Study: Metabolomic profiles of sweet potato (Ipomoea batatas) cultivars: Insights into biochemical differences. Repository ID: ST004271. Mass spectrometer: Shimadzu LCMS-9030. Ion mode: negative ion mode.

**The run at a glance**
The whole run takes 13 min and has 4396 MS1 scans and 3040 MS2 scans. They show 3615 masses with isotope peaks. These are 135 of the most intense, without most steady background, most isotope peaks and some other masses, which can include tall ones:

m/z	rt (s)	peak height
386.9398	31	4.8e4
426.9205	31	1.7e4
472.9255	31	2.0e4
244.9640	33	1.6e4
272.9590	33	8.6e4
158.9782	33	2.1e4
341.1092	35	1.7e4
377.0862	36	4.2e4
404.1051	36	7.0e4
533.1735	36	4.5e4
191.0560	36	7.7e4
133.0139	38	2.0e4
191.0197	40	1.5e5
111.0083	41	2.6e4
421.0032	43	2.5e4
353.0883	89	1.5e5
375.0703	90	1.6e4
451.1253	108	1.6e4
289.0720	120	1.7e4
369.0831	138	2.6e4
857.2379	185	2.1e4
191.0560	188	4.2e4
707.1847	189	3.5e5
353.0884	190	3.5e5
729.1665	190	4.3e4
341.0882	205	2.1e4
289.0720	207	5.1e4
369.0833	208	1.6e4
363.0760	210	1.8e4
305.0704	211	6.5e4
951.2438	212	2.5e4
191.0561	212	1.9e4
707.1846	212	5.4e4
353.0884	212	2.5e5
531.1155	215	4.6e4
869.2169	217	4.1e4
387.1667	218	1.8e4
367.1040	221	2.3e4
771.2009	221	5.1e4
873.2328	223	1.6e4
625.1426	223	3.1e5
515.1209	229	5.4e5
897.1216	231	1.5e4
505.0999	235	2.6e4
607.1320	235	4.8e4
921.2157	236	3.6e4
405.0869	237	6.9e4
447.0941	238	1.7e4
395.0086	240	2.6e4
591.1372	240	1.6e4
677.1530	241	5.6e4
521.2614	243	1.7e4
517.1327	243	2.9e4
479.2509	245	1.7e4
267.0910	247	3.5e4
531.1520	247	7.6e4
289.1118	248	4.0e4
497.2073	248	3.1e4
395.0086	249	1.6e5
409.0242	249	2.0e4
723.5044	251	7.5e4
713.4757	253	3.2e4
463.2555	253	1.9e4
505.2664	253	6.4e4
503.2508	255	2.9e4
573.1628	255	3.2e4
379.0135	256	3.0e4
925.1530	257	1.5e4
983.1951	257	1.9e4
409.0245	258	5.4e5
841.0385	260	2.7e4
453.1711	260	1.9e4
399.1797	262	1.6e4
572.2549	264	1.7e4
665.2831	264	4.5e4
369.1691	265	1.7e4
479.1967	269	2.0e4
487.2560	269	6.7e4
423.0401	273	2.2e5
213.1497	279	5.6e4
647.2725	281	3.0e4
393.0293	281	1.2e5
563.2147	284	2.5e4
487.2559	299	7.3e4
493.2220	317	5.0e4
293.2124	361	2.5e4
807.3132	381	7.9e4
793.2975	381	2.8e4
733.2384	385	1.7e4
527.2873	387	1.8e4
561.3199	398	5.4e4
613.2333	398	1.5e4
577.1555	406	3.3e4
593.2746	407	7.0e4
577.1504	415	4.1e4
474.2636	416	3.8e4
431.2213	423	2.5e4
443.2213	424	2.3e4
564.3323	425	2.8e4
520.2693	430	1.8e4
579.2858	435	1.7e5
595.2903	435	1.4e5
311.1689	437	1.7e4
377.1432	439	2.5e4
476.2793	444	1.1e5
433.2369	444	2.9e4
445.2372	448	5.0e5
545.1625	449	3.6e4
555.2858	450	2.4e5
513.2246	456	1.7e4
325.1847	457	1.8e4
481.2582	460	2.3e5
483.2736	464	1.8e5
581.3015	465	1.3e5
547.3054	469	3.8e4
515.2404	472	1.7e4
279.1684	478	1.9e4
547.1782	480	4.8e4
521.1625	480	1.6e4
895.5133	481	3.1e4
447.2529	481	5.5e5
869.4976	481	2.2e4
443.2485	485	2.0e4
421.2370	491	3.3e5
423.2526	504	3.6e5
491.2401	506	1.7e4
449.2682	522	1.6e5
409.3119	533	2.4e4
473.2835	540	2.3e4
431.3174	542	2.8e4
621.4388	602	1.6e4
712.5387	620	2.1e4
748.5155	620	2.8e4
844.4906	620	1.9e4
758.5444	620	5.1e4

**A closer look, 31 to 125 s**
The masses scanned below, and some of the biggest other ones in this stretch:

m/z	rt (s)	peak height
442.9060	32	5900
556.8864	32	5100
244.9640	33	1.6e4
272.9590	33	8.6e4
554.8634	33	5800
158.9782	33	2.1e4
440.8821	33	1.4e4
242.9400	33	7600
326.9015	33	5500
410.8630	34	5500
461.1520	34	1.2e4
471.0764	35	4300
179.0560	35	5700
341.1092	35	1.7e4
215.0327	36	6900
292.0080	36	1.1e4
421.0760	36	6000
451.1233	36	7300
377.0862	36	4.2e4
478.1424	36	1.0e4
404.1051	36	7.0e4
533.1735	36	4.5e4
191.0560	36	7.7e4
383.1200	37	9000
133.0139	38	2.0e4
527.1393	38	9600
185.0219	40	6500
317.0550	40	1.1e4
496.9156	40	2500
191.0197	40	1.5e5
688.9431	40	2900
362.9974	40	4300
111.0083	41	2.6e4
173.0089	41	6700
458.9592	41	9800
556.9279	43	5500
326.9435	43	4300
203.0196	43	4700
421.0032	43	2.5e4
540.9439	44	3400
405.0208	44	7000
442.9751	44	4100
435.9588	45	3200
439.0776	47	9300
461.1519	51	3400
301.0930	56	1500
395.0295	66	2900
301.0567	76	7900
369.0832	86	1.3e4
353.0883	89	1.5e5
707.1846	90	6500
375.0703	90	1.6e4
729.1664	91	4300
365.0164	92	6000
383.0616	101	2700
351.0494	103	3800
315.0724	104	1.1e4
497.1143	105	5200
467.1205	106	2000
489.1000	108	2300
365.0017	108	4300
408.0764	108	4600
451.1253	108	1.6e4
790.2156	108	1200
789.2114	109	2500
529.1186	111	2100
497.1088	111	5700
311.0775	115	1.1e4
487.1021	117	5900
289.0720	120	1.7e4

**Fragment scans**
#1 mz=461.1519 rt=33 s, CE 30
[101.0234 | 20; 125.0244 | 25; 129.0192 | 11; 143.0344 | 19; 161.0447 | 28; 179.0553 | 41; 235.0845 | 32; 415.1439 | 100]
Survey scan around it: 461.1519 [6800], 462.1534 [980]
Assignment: Composition C16H29O15-; not identified further.
Peak assignments:
m/z 101.0234 C4H5O3-
m/z 125.0244 C6H5O3-
m/z 129.0192 C5H5O4-
m/z 143.0344 C6H7O4-
m/z 161.0447 C6H9O5-
m/z 179.0553 C6H11O6-
m/z 415.1439 C15H27O13- loss of CH2O2

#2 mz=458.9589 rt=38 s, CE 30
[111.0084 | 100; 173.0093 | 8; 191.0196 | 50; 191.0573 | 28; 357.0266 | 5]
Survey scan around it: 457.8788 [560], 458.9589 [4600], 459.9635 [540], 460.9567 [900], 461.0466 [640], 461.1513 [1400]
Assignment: By mass alone: 173.0093 C6H5O6-, 111.0084 C5H3O3-. Candidate ion formulas, none certain: C9H9N4O14P2-, score 0.22. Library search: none.

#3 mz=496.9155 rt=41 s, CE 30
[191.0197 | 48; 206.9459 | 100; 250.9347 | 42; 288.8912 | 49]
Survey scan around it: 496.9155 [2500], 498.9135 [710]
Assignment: Likely inorganic or metal-containing ion. This scan alone may not settle the call.

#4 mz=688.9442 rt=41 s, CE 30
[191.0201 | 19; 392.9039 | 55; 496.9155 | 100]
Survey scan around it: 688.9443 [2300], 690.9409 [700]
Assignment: Likely inorganic or metal-containing ion.

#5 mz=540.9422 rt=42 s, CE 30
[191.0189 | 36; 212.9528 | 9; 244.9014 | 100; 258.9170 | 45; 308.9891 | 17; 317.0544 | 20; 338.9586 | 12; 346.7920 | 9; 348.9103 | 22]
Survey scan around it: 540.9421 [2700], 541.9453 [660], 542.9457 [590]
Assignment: Likely inorganic or metal-containing ion.

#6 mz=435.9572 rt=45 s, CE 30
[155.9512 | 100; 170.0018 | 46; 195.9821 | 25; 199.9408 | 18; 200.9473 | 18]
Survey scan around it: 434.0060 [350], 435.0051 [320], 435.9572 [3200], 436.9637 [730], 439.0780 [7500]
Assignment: Likely inorganic or metal-containing ion.

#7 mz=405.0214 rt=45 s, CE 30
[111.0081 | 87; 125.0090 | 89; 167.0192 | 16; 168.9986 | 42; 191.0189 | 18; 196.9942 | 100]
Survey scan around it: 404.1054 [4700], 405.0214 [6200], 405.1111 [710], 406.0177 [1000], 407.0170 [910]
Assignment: By mass alone: 111.0081 C5H3O3-. Candidate ion formulas, none certain: C16H9N2O11-, score 0.39; C7H19O15P2-, score 0.37. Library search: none.

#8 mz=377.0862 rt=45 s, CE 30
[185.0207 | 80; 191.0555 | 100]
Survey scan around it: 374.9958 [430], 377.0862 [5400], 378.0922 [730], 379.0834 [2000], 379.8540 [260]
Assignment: Ion formula probably C11H22O12P-. This scan alone may not settle the call.
Peak assignments:
m/z 191.0555 C7H11O6-

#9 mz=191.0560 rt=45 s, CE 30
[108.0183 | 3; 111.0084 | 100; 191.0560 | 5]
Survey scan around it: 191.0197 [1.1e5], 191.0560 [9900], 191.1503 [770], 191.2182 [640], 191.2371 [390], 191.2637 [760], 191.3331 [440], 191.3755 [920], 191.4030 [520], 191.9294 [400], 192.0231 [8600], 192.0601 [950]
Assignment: Appears at about the same time as scan 8, whose fragments include this mass, so it may be a piece formed before the scan. Without that clue: Tentatively Quinic acid, O=C(O)C1(O)CC(O)C(O)C(O)C1 (C7H12O6, [M-H]-). The spectrum may be mixed.
Peak assignments:
m/z 111.0084 C5H3O3-
m/z 191.0560 C7H11O6- (precursor)
Candidates for C7H12O6 [M-H]-, with the chance of each:
Quinic acid, O=C(O)C1(O)CC(O)C(O)C(O)C1, p=0.56
something else, p=0.44

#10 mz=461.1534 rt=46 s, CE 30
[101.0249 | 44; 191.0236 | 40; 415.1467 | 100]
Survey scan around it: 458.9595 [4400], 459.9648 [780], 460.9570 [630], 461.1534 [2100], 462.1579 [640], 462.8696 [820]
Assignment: Ion formula probably C16H29O15-. This scan alone may not settle the call.
Peak assignments:
m/z 101.0249 C4H5O3-
m/z 415.1467 C15H27O13- loss of CH2O2

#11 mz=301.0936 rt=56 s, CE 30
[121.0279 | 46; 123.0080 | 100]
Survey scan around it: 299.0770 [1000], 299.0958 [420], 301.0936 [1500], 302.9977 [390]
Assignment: Ion formula probably C13H17O8-. Another ion of the same compound would help confirm this.

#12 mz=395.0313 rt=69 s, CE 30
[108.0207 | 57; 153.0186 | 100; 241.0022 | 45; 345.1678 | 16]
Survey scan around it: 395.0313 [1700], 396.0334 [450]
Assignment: Composition C13H15O12S-; not identified further.
Peak assignments:
m/z 108.0207 C6H4O2-•
m/z 153.0186 C7H5O4-
m/z 241.0022 C6H9O8S-

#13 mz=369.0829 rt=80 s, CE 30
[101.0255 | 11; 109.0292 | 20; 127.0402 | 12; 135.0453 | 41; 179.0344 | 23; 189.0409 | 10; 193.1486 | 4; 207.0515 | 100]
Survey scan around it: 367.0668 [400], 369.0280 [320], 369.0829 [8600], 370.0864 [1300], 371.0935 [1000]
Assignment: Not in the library, but it fragments like Chlorogenic Acid (O=C(C=Cc1ccc(O)c(O)c1)OC1CC(O)(C(=O)O)CC(O)C1O) offset by +15.9949 = +O. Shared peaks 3, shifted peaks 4. That gives C16H18O10 ([M-H]-). Likely change: an extra oxygen (hydroxylated or oxidized form). The formula is firmer than the structure.
Peak assignments:
m/z 109.0292 C6H5O2-
m/z 127.0402 C6H7O3-
m/z 135.0453 C8H7O2-
m/z 179.0344 C9H7O4-
m/z 189.0409 C7H9O6-
m/z 207.0515 C7H11O7-

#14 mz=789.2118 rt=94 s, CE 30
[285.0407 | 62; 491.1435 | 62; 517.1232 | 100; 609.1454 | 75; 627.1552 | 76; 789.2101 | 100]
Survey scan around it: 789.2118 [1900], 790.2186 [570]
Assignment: Likely formula C33H42O22 ([M-H]-, ion C33H41O22-).
Peak assignments:
m/z 285.0407 C15H9O6-
m/z 517.1232 C14H29O20-
m/z 609.1454 C27H29O16-
m/z 627.1552 C27H31O17-
m/z 789.2101 C33H41O22- (precursor)

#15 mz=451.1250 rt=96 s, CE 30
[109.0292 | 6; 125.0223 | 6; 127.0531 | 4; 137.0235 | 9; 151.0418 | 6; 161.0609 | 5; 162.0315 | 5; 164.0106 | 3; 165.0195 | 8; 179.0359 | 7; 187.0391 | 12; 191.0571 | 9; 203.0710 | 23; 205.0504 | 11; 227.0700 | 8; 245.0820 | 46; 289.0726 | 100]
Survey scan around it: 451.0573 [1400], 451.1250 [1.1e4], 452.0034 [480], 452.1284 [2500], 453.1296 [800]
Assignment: Likely formula C21H24O11 ([M-H]-, ion C21H23O11-). Class: Flavonoids.
Peak assignments:
m/z 109.0292 C6H5O2-
m/z 137.0235 C7H5O3-
m/z 161.0609 C10H9O2-
m/z 165.0195 C8H5O4-
m/z 187.0391 C11H7O3-
m/z 203.0710 C12H11O3-
m/z 205.0504 C11H9O4-
m/z 245.0820 C14H13O4-
m/z 289.0726 C15H13O6-
Candidates for C21H24O11 [M-H]-, with the chance of each:
Catechin 7-O-glucopyranoside, OCC1OC(Oc2cc(O)c3c(c2)OC(c2ccc(O)c(O)c2)C(O)C3)C(O)C(O)C1O, p=0.42
Catechin-5-O-glucoside, OCC1OC(Oc2cc(O)cc3c2CC(O)C(c2ccc(O)c(O)c2)O3)C(O)C(O)C1O, p=0.13
Catechin 4'-O-glucopyranoside, OCC1OC(Oc2ccc(C3Oc4cc(O)cc(O)c4CC3O)cc2O)C(O)C(O)C1O, p=0.05
Catechin 3'-glucoside, OCC1OC(Oc2cc(C3Oc4cc(O)cc(O)c4CC3O)ccc2O)C(O)C(O)C1O, p=0.04
OCC1OC(CO)(OC2Cc3c(O)cc(O)cc3OC2c2ccc(O)c(O)c2)C(O)C1O, p=0.03
something else, p=0.33

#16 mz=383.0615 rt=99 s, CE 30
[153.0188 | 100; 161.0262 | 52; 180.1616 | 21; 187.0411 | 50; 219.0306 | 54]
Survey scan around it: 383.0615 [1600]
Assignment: Ion formula probably C14H16NaO11-. Another ion of the same compound would help confirm this.
Peak assignments:
m/z 153.0188 C7H5O4-
m/z 219.0306 C11H7O5-

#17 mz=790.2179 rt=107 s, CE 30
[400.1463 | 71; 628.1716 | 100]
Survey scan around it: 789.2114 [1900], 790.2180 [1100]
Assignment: Ion formula probably C33H41O22-. What was isolated is the M+1 isotope of that ion.

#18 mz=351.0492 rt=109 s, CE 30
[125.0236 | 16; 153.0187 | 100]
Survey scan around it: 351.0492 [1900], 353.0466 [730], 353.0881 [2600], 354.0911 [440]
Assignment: Likely formula C13H16O9 ([M+Cl]-, ion C13H16ClO9-). Another ion of the same compound would help confirm this.
Peak assignments:
m/z 125.0236 C6H5O3-
m/z 153.0187 C7H5O4-

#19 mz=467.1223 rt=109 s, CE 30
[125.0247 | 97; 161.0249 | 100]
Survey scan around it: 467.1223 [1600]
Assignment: Composition C21H23O12-; not identified further.
Peak assignments:
m/z 125.0247 C6H5O3-
m/z 161.0249 C9H5O3-

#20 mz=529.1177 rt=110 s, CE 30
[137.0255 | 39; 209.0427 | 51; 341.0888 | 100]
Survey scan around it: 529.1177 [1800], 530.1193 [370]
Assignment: Ion formula probably C20H26NaO15-. Another ion of the same compound would help confirm this.
Peak assignments:
m/z 209.0427 C8H10NaO5-
m/z 341.0888 C15H17O9-

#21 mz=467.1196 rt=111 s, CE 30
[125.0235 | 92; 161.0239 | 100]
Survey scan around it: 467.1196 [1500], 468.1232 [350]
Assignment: Composition C21H23O12-; not identified further.
Peak assignments:
m/z 125.0235 C6H5O3-
m/z 161.0239 C9H5O3-

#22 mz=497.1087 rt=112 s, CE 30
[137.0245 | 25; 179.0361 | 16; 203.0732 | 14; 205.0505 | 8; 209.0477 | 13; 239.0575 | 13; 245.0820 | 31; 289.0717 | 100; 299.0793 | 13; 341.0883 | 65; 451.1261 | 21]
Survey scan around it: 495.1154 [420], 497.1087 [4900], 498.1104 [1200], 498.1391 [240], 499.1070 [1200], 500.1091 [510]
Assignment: Ion formula probably C19H26ClO13-. Another ion of the same compound would help confirm this.

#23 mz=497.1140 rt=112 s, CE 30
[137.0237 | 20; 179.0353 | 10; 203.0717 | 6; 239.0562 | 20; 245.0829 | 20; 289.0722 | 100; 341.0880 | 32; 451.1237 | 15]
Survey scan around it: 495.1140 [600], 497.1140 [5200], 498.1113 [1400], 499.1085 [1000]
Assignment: Candidate ion formulas, none certain: C22H25O11S-, score 0.67; C18H25O16-, score 0.30. The first would be C22H26O11S as [M-H]-. Under C22H25O11S-: fragment formulas: 451.1237 C21H23O11-, 341.0880 C15H17O9-, 289.0722 C15H13O6-, 245.0829 C14H13O4-, 239.0562 C11H11O6-, 203.0717 C12H11O3-, 179.0353 C9H7O4-, 137.0237 C7H5O3-. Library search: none.

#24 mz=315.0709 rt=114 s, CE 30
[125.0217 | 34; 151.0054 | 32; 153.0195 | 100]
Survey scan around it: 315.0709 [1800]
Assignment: Elutes with scan 18, and together they fit one molecule, C13H16O9, as [M+Cl]- there and [M-H]- here. So this ion is probably C13H15O9-.
Peak assignments:
m/z 153.0195 C7H5O4-
Candidates for C13H16O9 [M-H]-, with the chance of each:
2,3-dihydroxybenzoic acid 3-O-glucoside, O=C(O)c1cccc(OC2OC(CO)C(O)C(O)C2O)c1O, p=0.15
Protocatechuic acid 3-glucoside, O=C(O)c1ccc(O)c(OC2OC(CO)C(O)C(O)C2O)c1, p=0.07
Protocatechuic acid 4-O-beta-glucoside, O=C(O)c1ccc(OC2OC(CO)C(O)C(O)C2O)c(O)c1, p=0.05
something else, p=0.73

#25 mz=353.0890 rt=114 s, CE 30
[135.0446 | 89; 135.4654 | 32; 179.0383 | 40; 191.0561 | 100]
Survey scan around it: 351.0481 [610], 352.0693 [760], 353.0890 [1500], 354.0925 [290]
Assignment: [M-H]- of C16H18O9, probably Chlorogenic Acid, O=C(C=Cc1ccc(O)c(O)c1)OC1CC(O)(C(=O)O)CC(O)C1O. Class: Cinnamic acids and derivatives.
Peak assignments:
m/z 135.0446 C8H7O2-
m/z 191.0561 C7H11O6- quinate
Candidates for C16H18O9 [M-H]-, with the chance of each:
Chlorogenic Acid, O=C(C=Cc1ccc(O)c(O)c1)OC1CC(O)(C(=O)O)CC(O)C1O, p=0.86
Cryptochlorogenic acid, O=C(C=Cc1ccc(O)c(O)c1)OC1C(O)CC(O)(C(=O)O)CC1O, p=0.04
something else, p=0.10

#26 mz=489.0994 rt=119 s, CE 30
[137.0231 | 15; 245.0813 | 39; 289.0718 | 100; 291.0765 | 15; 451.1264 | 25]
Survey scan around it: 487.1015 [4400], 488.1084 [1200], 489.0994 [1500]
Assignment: Likely formula C21H24O11 ([M+Cl]-, ion C21H24ClO11-). What was isolated is the M+2 isotope of that ion.

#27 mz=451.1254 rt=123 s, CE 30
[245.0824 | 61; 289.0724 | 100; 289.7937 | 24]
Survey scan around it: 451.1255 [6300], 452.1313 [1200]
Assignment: Tentatively Catechin 7-O-glucopyranoside, OCC1OC(Oc2cc(O)c3c(c2)OC(c2ccc(O)c(O)c2)C(O)C3)C(O)C(O)C1O or a related isomer (C21H24O11, [M-H]-). This scan alone may not settle the call.
Peak assignments:
m/z 245.0824 C14H13O4-
m/z 289.0724 C15H13O6-
Candidates for C21H24O11 [M-H]-, with the chance of each:
Catechin 7-O-glucopyranoside, OCC1OC(Oc2cc(O)c3c(c2)OC(c2ccc(O)c(O)c2)C(O)C3)C(O)C(O)C1O, p=0.38
Catechin-5-O-glucoside, OCC1OC(Oc2cc(O)cc3c2CC(O)C(c2ccc(O)c(O)c2)O3)C(O)C(O)C1O, p=0.12
Catechin 4'-O-glucopyranoside, OCC1OC(Oc2ccc(C3Oc4cc(O)cc(O)c4CC3O)cc2O)C(O)C(O)C1O, p=0.04
Catechin 3'-glucoside, OCC1OC(Oc2cc(C3Oc4cc(O)cc(O)c4CC3O)ccc2O)C(O)C(O)C1O, p=0.03
OCC1OC(CO)(OC2Cc3c(O)cc(O)cc3OC2c2ccc(O)c(O)c2)C(O)C1O, p=0.03
something else, p=0.40

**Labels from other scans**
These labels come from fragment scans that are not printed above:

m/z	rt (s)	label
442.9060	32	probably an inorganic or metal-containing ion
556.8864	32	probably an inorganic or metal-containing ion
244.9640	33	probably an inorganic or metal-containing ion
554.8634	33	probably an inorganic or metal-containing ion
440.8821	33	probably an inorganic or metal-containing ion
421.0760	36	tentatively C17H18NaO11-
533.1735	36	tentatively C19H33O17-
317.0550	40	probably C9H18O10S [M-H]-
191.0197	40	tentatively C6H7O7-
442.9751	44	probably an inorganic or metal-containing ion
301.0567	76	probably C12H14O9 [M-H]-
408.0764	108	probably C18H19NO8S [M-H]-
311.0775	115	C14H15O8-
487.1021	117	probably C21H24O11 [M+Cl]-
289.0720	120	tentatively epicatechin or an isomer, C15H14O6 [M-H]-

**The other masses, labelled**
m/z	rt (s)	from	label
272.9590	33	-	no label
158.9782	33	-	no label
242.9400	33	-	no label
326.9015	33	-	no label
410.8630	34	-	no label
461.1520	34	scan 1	C16H29O15-
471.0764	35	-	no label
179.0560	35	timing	probably an in-source fragment of the molecule that gives 461.1520 (C16H29O15-)
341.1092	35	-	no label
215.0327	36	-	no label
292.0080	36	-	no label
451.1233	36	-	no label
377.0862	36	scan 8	tentatively C11H22O12P-
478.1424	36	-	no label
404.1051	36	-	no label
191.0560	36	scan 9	tentatively Quinic acid, C7H12O6 [M-H]- (the spectrum may be mixed)
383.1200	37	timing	probably [2M-H]- of the molecule that gives 191.0560 (tentatively Quinic acid)
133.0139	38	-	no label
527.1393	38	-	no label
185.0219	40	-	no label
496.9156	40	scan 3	probably an inorganic or metal-containing ion
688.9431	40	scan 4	probably an inorganic or metal-containing ion
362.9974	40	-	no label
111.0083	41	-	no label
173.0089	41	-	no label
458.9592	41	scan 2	no label
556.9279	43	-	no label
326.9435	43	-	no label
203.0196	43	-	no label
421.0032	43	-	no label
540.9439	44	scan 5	probably an inorganic or metal-containing ion
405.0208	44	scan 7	no label
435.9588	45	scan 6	probably an inorganic or metal-containing ion
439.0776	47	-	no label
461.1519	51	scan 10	tentatively C16H29O15-
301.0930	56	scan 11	tentatively C13H17O8-
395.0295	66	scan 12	C13H15O12S-
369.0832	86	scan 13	probably C16H18O10 [M-H]-
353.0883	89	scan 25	likely Chlorogenic Acid, C16H18O9 [M-H]-
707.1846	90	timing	probably [2M-H]- of the molecule that gives 353.0883 (likely Chlorogenic Acid)
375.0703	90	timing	probably [M+Na-2H]- of the molecule that gives 353.0883 (likely Chlorogenic Acid)
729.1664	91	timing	probably [2M+Na-2H]- of the molecule that gives 353.0883 (likely Chlorogenic Acid)
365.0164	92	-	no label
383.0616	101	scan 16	tentatively C14H16NaO11-
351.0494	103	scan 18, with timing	probably [M+Cl]- of the molecule that gives 315.0724 (C13H16O9)
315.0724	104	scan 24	probably C13H16O9 [M-H]-
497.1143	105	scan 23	no label
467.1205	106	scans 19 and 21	C21H23O12-
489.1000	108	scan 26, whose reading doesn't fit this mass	no label
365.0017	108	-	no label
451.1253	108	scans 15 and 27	tentatively Catechin 7-O-glucopyranoside or an isomer, C21H24O11 [M-H]-
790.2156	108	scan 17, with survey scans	probably an isotope peak of 789.2114
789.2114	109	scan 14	probably C33H42O22 [M-H]-
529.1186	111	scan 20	tentatively C20H26NaO15-
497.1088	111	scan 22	tentatively C19H26ClO13-

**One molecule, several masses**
- At 36 s, 2 masses probably come from one molecule, tentatively Quinic acid (C7H12O6): 191.0560 [M-H]- and 383.1200 [2M-H]-.
- At 89 s, 4 masses probably come from one molecule, likely Chlorogenic Acid (C16H18O9): 353.0883 [M-H]-, 375.0703 [M+Na-2H]-, 707.1846 [2M-H]- and 729.1664 [2M+Na-2H]-.
- At 104 s, 2 masses probably come from one molecule, C13H16O9: 315.0724 [M-H]- and 351.0494 [M+Cl]-.